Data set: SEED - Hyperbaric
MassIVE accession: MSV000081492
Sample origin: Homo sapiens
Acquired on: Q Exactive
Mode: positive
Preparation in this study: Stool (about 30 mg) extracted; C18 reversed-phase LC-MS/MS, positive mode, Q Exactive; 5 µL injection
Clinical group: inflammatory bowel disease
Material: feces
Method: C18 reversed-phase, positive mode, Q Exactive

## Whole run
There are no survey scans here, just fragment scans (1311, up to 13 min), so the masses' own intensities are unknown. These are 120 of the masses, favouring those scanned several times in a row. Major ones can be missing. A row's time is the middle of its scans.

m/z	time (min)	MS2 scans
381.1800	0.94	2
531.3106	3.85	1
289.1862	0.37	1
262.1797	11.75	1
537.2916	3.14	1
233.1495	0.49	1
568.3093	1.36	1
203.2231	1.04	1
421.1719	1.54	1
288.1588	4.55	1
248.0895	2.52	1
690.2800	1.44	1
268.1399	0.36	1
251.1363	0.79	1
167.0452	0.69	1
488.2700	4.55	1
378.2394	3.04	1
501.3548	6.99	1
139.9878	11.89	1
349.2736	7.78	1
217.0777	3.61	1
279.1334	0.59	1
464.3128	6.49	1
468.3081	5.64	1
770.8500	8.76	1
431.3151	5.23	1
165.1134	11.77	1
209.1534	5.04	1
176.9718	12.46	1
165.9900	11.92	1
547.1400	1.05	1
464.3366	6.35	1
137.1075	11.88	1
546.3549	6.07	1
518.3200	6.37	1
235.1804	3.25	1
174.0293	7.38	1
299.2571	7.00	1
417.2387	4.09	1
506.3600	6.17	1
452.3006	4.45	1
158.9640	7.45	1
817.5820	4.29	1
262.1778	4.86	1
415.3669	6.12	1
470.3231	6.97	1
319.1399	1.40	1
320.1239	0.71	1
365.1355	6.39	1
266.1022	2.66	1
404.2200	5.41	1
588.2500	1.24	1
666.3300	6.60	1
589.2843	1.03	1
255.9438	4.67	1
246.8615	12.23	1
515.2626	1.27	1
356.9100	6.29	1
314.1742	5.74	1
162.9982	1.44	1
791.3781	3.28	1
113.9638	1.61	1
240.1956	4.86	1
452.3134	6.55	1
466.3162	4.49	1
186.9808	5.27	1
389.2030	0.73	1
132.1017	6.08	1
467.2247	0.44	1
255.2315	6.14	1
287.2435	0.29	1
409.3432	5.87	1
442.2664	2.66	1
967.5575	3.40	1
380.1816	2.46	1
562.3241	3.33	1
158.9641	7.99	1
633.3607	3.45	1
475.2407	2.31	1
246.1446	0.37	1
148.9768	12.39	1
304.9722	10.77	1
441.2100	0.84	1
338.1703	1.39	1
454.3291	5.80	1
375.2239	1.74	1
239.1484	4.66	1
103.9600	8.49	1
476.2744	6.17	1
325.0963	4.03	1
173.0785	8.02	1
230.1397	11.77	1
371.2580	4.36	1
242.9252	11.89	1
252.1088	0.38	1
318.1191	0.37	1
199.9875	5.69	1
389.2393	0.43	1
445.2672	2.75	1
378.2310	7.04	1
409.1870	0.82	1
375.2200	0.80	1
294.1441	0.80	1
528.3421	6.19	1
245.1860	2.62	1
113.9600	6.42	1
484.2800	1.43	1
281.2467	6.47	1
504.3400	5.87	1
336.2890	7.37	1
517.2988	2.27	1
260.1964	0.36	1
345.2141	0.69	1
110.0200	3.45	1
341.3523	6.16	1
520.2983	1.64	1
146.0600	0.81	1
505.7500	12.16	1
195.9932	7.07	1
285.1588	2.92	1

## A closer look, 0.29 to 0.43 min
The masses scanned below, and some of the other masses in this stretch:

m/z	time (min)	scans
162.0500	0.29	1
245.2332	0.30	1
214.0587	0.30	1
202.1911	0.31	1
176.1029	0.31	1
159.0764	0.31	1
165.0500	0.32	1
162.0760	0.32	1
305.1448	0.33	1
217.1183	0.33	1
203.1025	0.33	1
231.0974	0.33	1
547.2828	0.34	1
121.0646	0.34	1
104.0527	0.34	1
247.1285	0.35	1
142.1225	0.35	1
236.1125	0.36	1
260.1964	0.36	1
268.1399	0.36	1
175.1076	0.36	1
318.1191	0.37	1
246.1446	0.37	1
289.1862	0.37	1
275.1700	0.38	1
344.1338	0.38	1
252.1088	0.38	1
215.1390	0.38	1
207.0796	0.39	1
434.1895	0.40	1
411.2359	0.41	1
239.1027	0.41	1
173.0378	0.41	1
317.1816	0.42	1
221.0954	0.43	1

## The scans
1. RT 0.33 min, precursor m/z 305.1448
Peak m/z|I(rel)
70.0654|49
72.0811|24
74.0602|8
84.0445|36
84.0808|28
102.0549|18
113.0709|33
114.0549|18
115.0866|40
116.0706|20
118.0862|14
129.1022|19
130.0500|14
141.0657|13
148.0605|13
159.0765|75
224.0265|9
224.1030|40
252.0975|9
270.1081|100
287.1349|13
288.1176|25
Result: Tentatively gamma-glutamylcitrulline, NC(=O)NCCCC(NC(=O)CCC(N)C(=O)O)C(=O)O or a related isomer (C11H20N4O6, [M+H]+). Confidence 0.51. Likely class: Carboxylic acids and derivatives.
Chance of each structure for C11H20N4O6 [M+H]+:
  gamma-glutamylcitrulline, NC(=O)NCCCC(NC(=O)CCC(N)C(=O)O)C(=O)O 36%
  NC(=O)NCCCC(NC(=O)C(N)CCC(=O)O)C(=O)O (in silico) 6%
  NC(=O)NCCCC(N)C(=O)NC(CCC(=O)O)C(=O)O (in silico) 4%
  not listed 54%
Peak formulas, by exact mass:
  287.1349 C11H19N4O5+ (H2O lost)
  270.1081 C11H16N3O5+ (H2O + NH3 lost)
  252.0975 C11H14N3O4+ (2 H2O + NH3 lost)
  224.1030 C10H14N3O3+
  159.0765 C6H11N2O3+
  148.0605 C5H10NO4+
  141.0657 C6H9N2O2+
  130.0500 C5H8NO3+
  129.1022 C6H13N2O+
  118.0862 C5H12NO2+
  116.0706 C5H10NO2+
  115.0866 C5H11N2O+
  114.0549 C5H8NO2+
  113.0709 C5H9N2O+
  102.0549 C4H8NO2+
  84.0808 C5H10N+
  84.0445 C4H6NO+
  74.0602 C3H8NO+
  72.0811 C4H10N+
  70.0654 C4H8N+

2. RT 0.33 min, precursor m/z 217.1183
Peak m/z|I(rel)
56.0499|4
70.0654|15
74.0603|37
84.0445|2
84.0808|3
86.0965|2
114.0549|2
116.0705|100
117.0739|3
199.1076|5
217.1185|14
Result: Neutral formula C9H16N2O4 ([M+H]+); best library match H-thr-pro-oh, SMILES CC(O)C(N)C(=O)N1CCCC1C(=O)O.
Peak formulas, by exact mass:
  217.1185 C9H17N2O4+ (precursor)
  199.1076 C9H15N2O3+ (H2O lost)
  116.0705 C5H10NO2+ (piece *N1CCCC1C(=O)O)
  114.0549 C5H8NO2+ (piece *N1CCCC1C(=O)O)
  86.0965 C5H12N+
  84.0808 C5H10N+
  84.0445 C4H6NO+
  74.0603 C3H8NO+
  70.0654 C4H8N+ pyrrolinium (proline/pyrrolidine immonium)
  56.0499 C3H6N+

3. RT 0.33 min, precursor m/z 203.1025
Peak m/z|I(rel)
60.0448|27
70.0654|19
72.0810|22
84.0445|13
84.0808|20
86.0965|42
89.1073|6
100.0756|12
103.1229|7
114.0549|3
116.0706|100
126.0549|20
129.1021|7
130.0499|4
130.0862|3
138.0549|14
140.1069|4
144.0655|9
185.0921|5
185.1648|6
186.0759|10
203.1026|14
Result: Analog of H-thr-pro-oh (CC(O)C(N)C(=O)N1CCCC1C(=O)O); mass difference -14.0157, -CH2. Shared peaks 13, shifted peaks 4. Ion C8H15N2O4+, neutral C8H14N2O4. The scaffold is a hypothesis.
Peak formulas, by exact mass:
  203.1026 C8H15N2O4+ (precursor)
  185.0921 C8H13N2O3+ (H2O lost)
  144.0655 C6H10NO3+ (C2H5NO lost)
  130.0862 C6H12NO2+ (C2H3NO2 lost)
  130.0499 C5H8NO3+ (C3H7NO lost)
  129.1021 C6H13N2O+ (C2H2O3 lost)
  126.0549 C6H8NO2+ (C2H7NO2 lost)
  116.0706 C5H10NO2+ (C3H5NO2 lost)
  114.0549 C5H8NO2+ (C3H7NO2 lost)
  100.0756 C5H10NO+
  86.0965 C5H12N+
  84.0808 C5H10N+
  84.0445 C4H6NO+
  72.0810 C4H10N+
  70.0654 C4H8N+
  60.0448 C2H6NO+

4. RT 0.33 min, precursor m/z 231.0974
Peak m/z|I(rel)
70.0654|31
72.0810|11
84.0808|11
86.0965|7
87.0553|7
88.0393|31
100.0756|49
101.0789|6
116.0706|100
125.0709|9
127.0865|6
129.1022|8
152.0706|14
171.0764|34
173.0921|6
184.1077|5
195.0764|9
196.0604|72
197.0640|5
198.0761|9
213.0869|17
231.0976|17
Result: Likely Aspartyl-proline, NC(CC(=O)O)C(=O)N1CCCC1C(=O)O or a close isomer (C9H14N2O5, [M+H]+). Confidence 0.70.
Peak formulas, by exact mass:
  231.0976 C9H15N2O5+ (precursor)
  213.0869 C9H13N2O4+ (H2O lost)
  196.0604 C9H10NO4+ (H2O + NH3 lost)
  195.0764 C9H11N2O3+ (2 H2O lost)
  173.0921 C7H13N2O3+ (C2H2O2 lost)
  171.0764 C7H11N2O3+ (C2H4O2 lost)
  152.0706 C8H10NO2+ (CH5NO3 lost)
  129.1022 C6H13N2O+
  127.0865 C6H11N2O+
  125.0709 C6H9N2O+
  116.0706 C5H10NO2+
  100.0756 C5H10NO+
  88.0393 C3H6NO2+
  87.0553 C3H7N2O+
  86.0965 C5H12N+
  84.0808 C5H10N+
  72.0810 C4H10N+
  70.0654 C4H8N+

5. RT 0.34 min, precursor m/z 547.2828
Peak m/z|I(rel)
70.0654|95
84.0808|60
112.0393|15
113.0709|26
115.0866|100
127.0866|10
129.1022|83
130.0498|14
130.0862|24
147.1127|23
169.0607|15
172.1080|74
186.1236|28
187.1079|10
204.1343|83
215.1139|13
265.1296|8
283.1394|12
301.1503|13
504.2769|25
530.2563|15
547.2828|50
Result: Formula only (level 4): C21H38N8O9, [M+H]+.
Peak formulas, by exact mass:
  547.2828 C21H39N8O9+ (precursor)
  530.2563 C21H36N7O9+ (NH3 lost)
  504.2769 C20H38N7O8+ (HNCO lost)
  265.1296 C12H17N4O3+
  215.1139 C8H15N4O3+
  204.1343 C8H18N3O3+
  187.1079 C8H15N2O3+
  186.1236 C8H16N3O2+
  172.1080 C7H14N3O2+
  169.0607 C7H9N2O3+
  147.1127 C6H15N2O2+
  130.0862 C6H12NO2+
  130.0498 C5H8NO3+
  129.1022 C6H13N2O+
  127.0866 C6H11N2O+
  115.0866 C5H11N2O+
  113.0709 C5H9N2O+
  112.0393 C5H6NO2+
  84.0808 C5H10N+
  70.0654 C4H8N+

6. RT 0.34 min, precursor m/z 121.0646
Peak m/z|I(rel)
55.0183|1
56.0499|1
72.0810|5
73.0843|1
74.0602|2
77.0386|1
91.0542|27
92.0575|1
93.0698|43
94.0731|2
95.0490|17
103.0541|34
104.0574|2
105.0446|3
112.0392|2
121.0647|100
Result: Composition C8H9O+; not identified further. Confidence 1.00.
Peak formulas, by exact mass:
  121.0647 C8H9O+ (precursor)
  103.0541 C8H7+ (H2O lost)
  95.0490 C6H7O+ (C2H2 lost)
  93.0698 C7H9+ (CO lost)
  91.0542 C7H7+ (CH2O lost)

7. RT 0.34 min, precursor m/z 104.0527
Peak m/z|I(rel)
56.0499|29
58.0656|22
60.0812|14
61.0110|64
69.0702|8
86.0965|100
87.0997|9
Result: C4H10NS+; most likely C4H9NS as [M+H]+. No structure assigned. Confidence 0.97.
Chance of each structure for C4H9NS [M+H]+:
  N-(methylsulfanylmethyl)ethenamine, C=CNCSC 14%
  1-(methylsulfanylmethyl)aziridine, CSCN1CC1 14%
  CSCCC=N (in silico) 7%
  not listed 65%
Peak formulas, by exact mass:
  61.0110 C2H5S+ (C2H5N lost)
  60.0812 C3H10N+ (CS lost)
  58.0656 C3H8N+ (CH2S lost)
  56.0499 C3H6N+ (CH4S lost)

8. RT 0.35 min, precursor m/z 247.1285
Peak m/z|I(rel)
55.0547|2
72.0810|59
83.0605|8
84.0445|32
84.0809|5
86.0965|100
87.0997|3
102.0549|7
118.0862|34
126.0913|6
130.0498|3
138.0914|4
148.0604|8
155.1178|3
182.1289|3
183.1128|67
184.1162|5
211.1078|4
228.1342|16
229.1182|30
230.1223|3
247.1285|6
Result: Tentatively H-glu-val-oh, CC(C)C(NC(=O)C(N)CCC(=O)O)C(=O)O or a related isomer (C10H18N2O5, [M+H]+). Confidence 0.52. Likely class: Carboxylic acids and derivatives.
Chance of each structure for C10H18N2O5 [M+H]+:
  H-glu-val-oh, CC(C)C(NC(=O)C(N)CCC(=O)O)C(=O)O 42%
  gamma-glutamylvaline, CC(C)C(NC(=O)CCC(N)C(=O)O)C(=O)O 11%
  not listed 47%
Peak formulas, by exact mass:
  247.1285 C10H19N2O5+ (precursor)
  229.1182 C10H17N2O4+ (H2O lost)
  211.1078 C10H15N2O3+ (2 H2O lost)
  183.1128 C9H15N2O2+ (CH2O2 + H2O lost)
  148.0604 C5H10NO4+ (C5H9NO lost)
  126.0913 C7H12NO+
  118.0862 C5H12NO2+
  102.0549 C4H8NO2+
  86.0965 C5H12N+
  84.0809 C5H10N+
  84.0445 C4H6NO+
  83.0605 C4H7N2+
  72.0810 C4H10N+

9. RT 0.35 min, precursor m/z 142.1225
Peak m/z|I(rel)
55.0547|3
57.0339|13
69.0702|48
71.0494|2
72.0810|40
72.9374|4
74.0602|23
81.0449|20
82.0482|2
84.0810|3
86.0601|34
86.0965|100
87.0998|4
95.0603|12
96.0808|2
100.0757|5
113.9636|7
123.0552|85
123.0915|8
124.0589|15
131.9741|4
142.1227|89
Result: Composition C8H16NO+; not identified further. Confidence 0.99.
Peak formulas, by exact mass:
  142.1227 C8H16NO+ (precursor)
  100.0757 C5H10NO+ (C3H6 lost)
  86.0965 C5H12N+ (C3H4O lost)
  86.0601 C4H8NO+ (C4H8 lost)
  74.0602 C3H8NO+ (C5H8 lost)
  72.0810 C4H10N+ (C4H6O lost)
  69.0702 C5H9+ (C3H7NO lost)
  57.0339 C3H5O+ (C5H11N lost)

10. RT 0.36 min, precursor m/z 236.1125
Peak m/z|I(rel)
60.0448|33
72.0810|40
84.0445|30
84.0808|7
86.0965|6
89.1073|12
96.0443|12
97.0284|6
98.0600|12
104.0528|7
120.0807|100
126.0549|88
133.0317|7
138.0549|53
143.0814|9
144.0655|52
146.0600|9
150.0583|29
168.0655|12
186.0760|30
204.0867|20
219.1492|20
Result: Tentatively Methyl 2-acetamido-2-deoxy-glucopyranoside, COC1OC(CO)C(O)C(O)C1NC(C)=O or a related isomer (C9H17NO6, [M+H]+). Confidence 0.66. Likely class: Organooxygen compounds.
Chance of each structure for C9H17NO6 [M+H]+:
  Methyl 2-acetamido-2-deoxy-glucopyranoside, COC1OC(CO)C(O)C(O)C1NC(C)=O 20%
  COC1C(O)C(CO)OC(O)C1NC(C)=O 3%
  not listed 77%
Peak formulas, by exact mass:
  204.0867 C8H14NO5+ (CH4O lost)
  186.0760 C8H12NO4+
  168.0655 C8H10NO3+
  146.0600 C9H8NO+
  144.0655 C6H10NO3+ (C3H8O3 lost)
  138.0549 C7H8NO2+
  126.0549 C6H8NO2+
  120.0807 C8H10N+
  98.0600 C5H8NO+
  97.0284 C5H5O2+
  96.0443 C5H6NO+
  86.0965 C5H12N+
  84.0808 C5H10N+
  84.0445 C4H6NO+
  72.0810 C4H10N+
  60.0448 C2H6NO+

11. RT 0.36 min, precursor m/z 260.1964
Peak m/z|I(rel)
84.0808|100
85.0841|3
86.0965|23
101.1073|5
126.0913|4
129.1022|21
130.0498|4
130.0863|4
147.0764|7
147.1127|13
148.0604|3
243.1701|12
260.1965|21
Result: Tentatively H-Lys-Leu-OH, CC(C)CC(NC(=O)C(N)CCCCN)C(=O)O or a related isomer (C12H25N3O3, [M+H]+). Confidence 0.57. Likely class: Carboxylic acids and derivatives.
Peak formulas, by exact mass:
  260.1965 C12H26N3O3+ (precursor)
  243.1701 C12H23N2O3+ (NH3 lost)
  147.1127 C6H15N2O2+
  147.0764 C5H11N2O3+
  130.0863 C6H12NO2+
  130.0498 C5H8NO3+
  129.1022 C6H13N2O+
  101.1073 C5H13N2+
  86.0965 C5H12N+
  84.0808 C5H10N+

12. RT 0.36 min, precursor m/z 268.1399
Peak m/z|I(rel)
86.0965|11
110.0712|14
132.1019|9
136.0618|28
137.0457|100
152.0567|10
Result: C11H18N5O3+; most likely C11H17N5O3 as [M+H]+. No structure assigned. Confidence 0.89. Likely class: Carboxylic acids and derivatives.
Peak formulas, by exact mass:
  152.0567 C5H6N5O+
  137.0457 C5H5N4O+
  136.0618 C5H6N5+
  132.1019 C6H14NO2+
  110.0712 C5H8N3+
  86.0965 C5H12N+

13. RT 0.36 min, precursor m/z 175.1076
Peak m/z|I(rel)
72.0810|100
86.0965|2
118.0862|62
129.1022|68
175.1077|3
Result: Neutral formula C7H14N2O3 ([M+H]+); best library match Gly-Val, SMILES O=C(O)C(NC(=O)CN)C(C)C. Could also be CC(CC(N)=O)NC(C)C(=O)O.
Peak formulas, by exact mass:
  175.1077 C7H15N2O3+ (precursor)
  129.1022 C6H13N2O+ (CH2O2 lost)
  118.0862 C5H12NO2+ (C2H3NO lost)
  86.0965 C5H12N+ (C2H3NO3 lost)
  72.0810 C4H10N+

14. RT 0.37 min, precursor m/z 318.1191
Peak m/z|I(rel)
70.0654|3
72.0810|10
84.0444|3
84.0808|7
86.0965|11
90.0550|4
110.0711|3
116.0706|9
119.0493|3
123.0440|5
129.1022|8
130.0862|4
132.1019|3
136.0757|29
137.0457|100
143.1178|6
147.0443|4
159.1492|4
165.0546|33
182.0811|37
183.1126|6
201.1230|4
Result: Low-mass fragments fit 143.1178 C7H15N2O+, 137.0457 C5H5N4O+, 136.0757 C8H10NO+, 129.1022 C6H13N2O+, 116.0706 C5H10NO2+, 86.0965 C5H12N+, 84.0808 C5H10N+, 72.0810 C4H10N+. Candidate ion formulas, none certain: C14H16N5O4+ 0.28; C14H24NO3S2+ 0.20. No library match.

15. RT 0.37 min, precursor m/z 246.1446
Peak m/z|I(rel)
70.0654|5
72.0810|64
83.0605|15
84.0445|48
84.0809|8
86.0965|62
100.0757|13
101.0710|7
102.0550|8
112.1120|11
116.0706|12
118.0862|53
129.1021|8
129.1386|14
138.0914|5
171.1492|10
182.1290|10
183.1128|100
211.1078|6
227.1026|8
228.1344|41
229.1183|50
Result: C10H20N3O4+; most likely C10H19N3O4 as [M+H]+. No structure assigned. Confidence 0.98. Likely class: Carboxylic acids and derivatives.
Chance of each structure for C10H19N3O4 [M+H]+:
  Glutaminyl-Valine, CC(C)C(NC(=O)C(N)CCC(N)=O)C(=O)O 14%
  not listed 86%
Peak formulas, by exact mass:
  229.1183 C10H17N2O4+ (NH3 lost)
  228.1344 C10H18N3O3+ (H2O lost)
  211.1078 C10H15N2O3+ (H2O + NH3 lost)
  183.1128 C9H15N2O2+ (CH5NO2 lost)
  182.1290 C9H16N3O+ (CH2O2 + H2O lost)
  171.1492 C9H19N2O+ (CHNO3 lost)
  138.0914 C8H12NO+
  129.1386 C7H17N2+
  129.1021 C6H13N2O+
  118.0862 C5H12NO2+
  116.0706 C5H10NO2+
  112.1120 C7H14N+
  102.0550 C4H8NO2+
  101.0710 C4H9N2O+
  100.0757 C5H10NO+
  86.0965 C5H12N+
  84.0809 C5H10N+
  84.0445 C4H6NO+
  83.0605 C4H7N2+
  72.0810 C4H10N+
  70.0654 C4H8N+

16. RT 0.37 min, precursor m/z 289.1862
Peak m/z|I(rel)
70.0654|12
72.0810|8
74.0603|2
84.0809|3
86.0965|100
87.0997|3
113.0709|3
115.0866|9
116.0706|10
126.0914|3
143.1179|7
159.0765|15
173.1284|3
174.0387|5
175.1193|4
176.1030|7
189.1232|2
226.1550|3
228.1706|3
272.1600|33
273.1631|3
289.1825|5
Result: C12H25N4O4+; most likely C12H24N4O4 as [M+H]+. No structure assigned. Confidence 0.97. Likely class: Carboxylic acids and derivatives.
Chance of each structure for C12H24N4O4 [M+H]+:
  CC(C)CC(N)C(=O)NC(CCCNC(N)=O)C(=O)O (in silico) 16%
  not listed 84%
Peak formulas, by exact mass:
  272.1600 C12H22N3O4+ (NH3 lost)
  176.1030 C6H14N3O3+
  159.0765 C6H11N2O3+
  143.1179 C7H15N2O+
  116.0706 C5H10NO2+
  115.0866 C5H11N2O+
  86.0965 C5H12N+
  72.0810 C4H10N+
  70.0654 C4H8N+

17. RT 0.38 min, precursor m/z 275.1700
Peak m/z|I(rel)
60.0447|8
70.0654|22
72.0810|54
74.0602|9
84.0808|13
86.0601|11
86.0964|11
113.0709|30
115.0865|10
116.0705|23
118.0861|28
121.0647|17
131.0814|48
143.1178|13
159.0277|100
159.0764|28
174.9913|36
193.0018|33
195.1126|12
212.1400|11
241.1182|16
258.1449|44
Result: Low-mass fragments fit 159.0764 C6H11N2O3+, 143.1178 C7H15N2O+, 131.0814 C5H11N2O2+, 118.0861 C5H12NO2+, 116.0705 C5H10NO2+, 115.0865 C5H11N2O+, 113.0709 C5H9N2O+, 86.0964 C5H12N+, 86.0601 C4H8NO+, 84.0808 C5H10N+, 74.0602 C3H8NO+, 72.0810 C4H10N+, 70.0654 C4H8N+, 60.0447 C2H6NO+. Formula: undetermined. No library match.

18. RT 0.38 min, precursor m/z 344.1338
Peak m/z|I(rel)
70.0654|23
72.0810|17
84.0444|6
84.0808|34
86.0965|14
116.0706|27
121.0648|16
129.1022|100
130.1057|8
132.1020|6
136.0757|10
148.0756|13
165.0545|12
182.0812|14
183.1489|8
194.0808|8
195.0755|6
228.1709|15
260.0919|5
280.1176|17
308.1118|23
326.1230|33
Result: Composition C15H22NO8+; not identified further. Confidence 1.00.
Peak formulas, by exact mass:
  326.1230 C15H20NO7+ (H2O lost)
  308.1118 C15H18NO6+ (2 H2O lost)
  280.1176 C14H18NO5+ (CH2O2 + H2O lost)
  260.0919 C14H14NO4+
  194.0808 C10H12NO3+
  182.0812 C9H12NO3+
  165.0545 C9H9O3+
  148.0756 C9H10NO+
  136.0757 C8H10NO+
  132.1020 C6H14NO2+
  121.0648 C8H9O+
  116.0706 C5H10NO2+
  86.0965 C5H12N+
  84.0808 C5H10N+
  84.0444 C4H6NO+
  72.0810 C4H10N+
  70.0654 C4H8N+

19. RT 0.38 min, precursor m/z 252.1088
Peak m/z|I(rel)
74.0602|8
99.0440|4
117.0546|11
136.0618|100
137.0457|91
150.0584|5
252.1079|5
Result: Tentatively Deoxyadenosine, Nc1ncnc2c1ncn2C1CC(O)C(CO)O1 (C10H13N5O3, [M+H]+). Confidence 0.70. Likely class: Purine nucleosides.
Chance of each structure for C10H13N5O3 [M+H]+:
  Deoxyadenosine, Nc1ncnc2c1ncn2C1CC(O)C(CO)O1 70%
  not listed 30%
Peak formulas, by exact mass:
  252.1079 C10H14N5O3+ (precursor)
  137.0457 C5H5N4O+
  136.0618 C5H6N5+
  117.0546 C5H9O3+
  99.0440 C5H7O2+
  74.0602 C3H8NO+

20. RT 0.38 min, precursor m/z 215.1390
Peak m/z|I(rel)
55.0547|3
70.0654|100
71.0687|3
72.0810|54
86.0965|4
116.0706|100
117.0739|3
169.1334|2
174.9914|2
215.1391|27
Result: Putatively Valylproline (C10H18N2O3, [M+H]+): CC(C)C(N)C(=O)N1CCCC1C(=O)O A positional isomer or stereoisomer could give the same spectrum.
Peak formulas, by exact mass:
  215.1391 C10H19N2O3+ (precursor)
  116.0706 C5H10NO2+ (piece *N1CCCC1C(=O)O)
  86.0965 C5H12N+
  72.0810 C4H10N+ valine immonium
  70.0654 C4H8N+ pyrrolinium (proline/pyrrolidine immonium)
  55.0547 C4H7+

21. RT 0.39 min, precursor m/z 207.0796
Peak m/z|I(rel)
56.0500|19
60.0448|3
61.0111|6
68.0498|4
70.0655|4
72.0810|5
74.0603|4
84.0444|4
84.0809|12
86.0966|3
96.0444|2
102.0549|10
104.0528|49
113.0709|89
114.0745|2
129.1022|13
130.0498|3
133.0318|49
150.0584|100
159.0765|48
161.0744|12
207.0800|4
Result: Glycyl-dl-methionine, C7H14N2O3S, [M+H]+, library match (level 2). SMILES CSCCC(NC(=O)CN)C(=O)O. Belongs to Organic acids and derivatives / Carboxylic acids and derivatives.
Peak formulas, by exact mass:
  207.0800 C7H15N2O3S+ (precursor)
  161.0744 C6H13N2OS+ (CH2O2 lost)
  159.0765 C6H11N2O3+ (CH4S lost)
  150.0584 C5H12NO2S+ (piece *NC(CCSC)C(=O)O)
  133.0318 C5H9O2S+ (piece *C(CCSC)C(=O)O)
  130.0498 C5H8NO3+ (C2H7NS lost)
  129.1022 C6H13N2O+ (CH2O2S lost)
  113.0709 C5H9N2O+ (C2H6O2S lost)
  104.0528 C4H10NS+
  102.0549 C4H8NO2+
  96.0444 C5H6NO+
  86.0966 C5H12N+
  84.0809 C5H10N+
  84.0444 C4H6NO+
  74.0603 C3H8NO+
  72.0810 C4H10N+
  70.0655 C4H8N+
  68.0498 C4H6N+
  61.0111 C2H5S+
  60.0448 C2H6NO+
  56.0500 C3H6N+

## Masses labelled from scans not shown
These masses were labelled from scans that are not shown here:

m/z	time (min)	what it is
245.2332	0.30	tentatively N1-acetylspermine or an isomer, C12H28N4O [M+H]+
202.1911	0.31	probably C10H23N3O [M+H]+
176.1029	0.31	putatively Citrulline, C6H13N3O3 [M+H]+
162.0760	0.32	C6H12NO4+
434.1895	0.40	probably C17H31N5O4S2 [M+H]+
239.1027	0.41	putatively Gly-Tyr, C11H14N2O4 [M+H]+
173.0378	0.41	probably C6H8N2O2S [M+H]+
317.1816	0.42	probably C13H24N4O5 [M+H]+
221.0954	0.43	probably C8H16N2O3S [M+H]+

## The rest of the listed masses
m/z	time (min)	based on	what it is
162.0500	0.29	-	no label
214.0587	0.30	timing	probably [M+K]+ of the molecule that gives 176.1029 (putatively Citrulline)
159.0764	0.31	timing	probably [M+H-NH3]+ of the molecule that gives 176.1029 (putatively Citrulline)
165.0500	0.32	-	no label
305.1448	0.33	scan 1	tentatively gamma-glutamylcitrulline or an isomer, C11H20N4O6 [M+H]+
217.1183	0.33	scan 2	putatively H-thr-pro-oh, C9H16N2O4 [M+H]+
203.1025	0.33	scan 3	C8H15N2O4+
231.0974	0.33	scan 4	likely Aspartyl-proline or an isomer, C9H14N2O5 [M+H]+
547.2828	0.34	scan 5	probably C21H38N8O9 [M+H]+
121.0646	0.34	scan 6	C8H9O+
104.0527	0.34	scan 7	probably C4H9NS [M+H]+
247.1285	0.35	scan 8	tentatively H-glu-val-oh or an isomer, C10H18N2O5 [M+H]+
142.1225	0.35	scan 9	C8H16NO+
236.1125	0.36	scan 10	tentatively Methyl 2-acetamido-2-deoxy-glucopyranoside or an isomer, C9H17NO6 [M+H]+
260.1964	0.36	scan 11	tentatively H-Lys-Leu-OH or an isomer, C12H25N3O3 [M+H]+
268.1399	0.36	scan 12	probably C11H17N5O3 [M+H]+
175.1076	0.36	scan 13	putatively Gly-Val or an isomer, C7H14N2O3 [M+H]+
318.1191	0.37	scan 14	no label
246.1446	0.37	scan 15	probably C10H19N3O4 [M+H]+
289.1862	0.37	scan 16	probably C12H24N4O4 [M+H]+
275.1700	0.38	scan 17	no label
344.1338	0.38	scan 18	C15H22NO8+
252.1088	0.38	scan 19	tentatively Deoxyadenosine, C10H13N5O3 [M+H]+
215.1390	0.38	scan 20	putatively Valylproline, C10H18N2O3 [M+H]+
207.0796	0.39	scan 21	putatively Glycyl-dl-methionine, C7H14N2O3S [M+H]+
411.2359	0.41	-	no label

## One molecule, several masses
- At 0.31 min, 3 masses probably come from one molecule, putatively Citrulline (C6H13N3O3): 176.1029 [M+H]+, 214.0587 [M+K]+ and 159.0764 [M+H-NH3]+.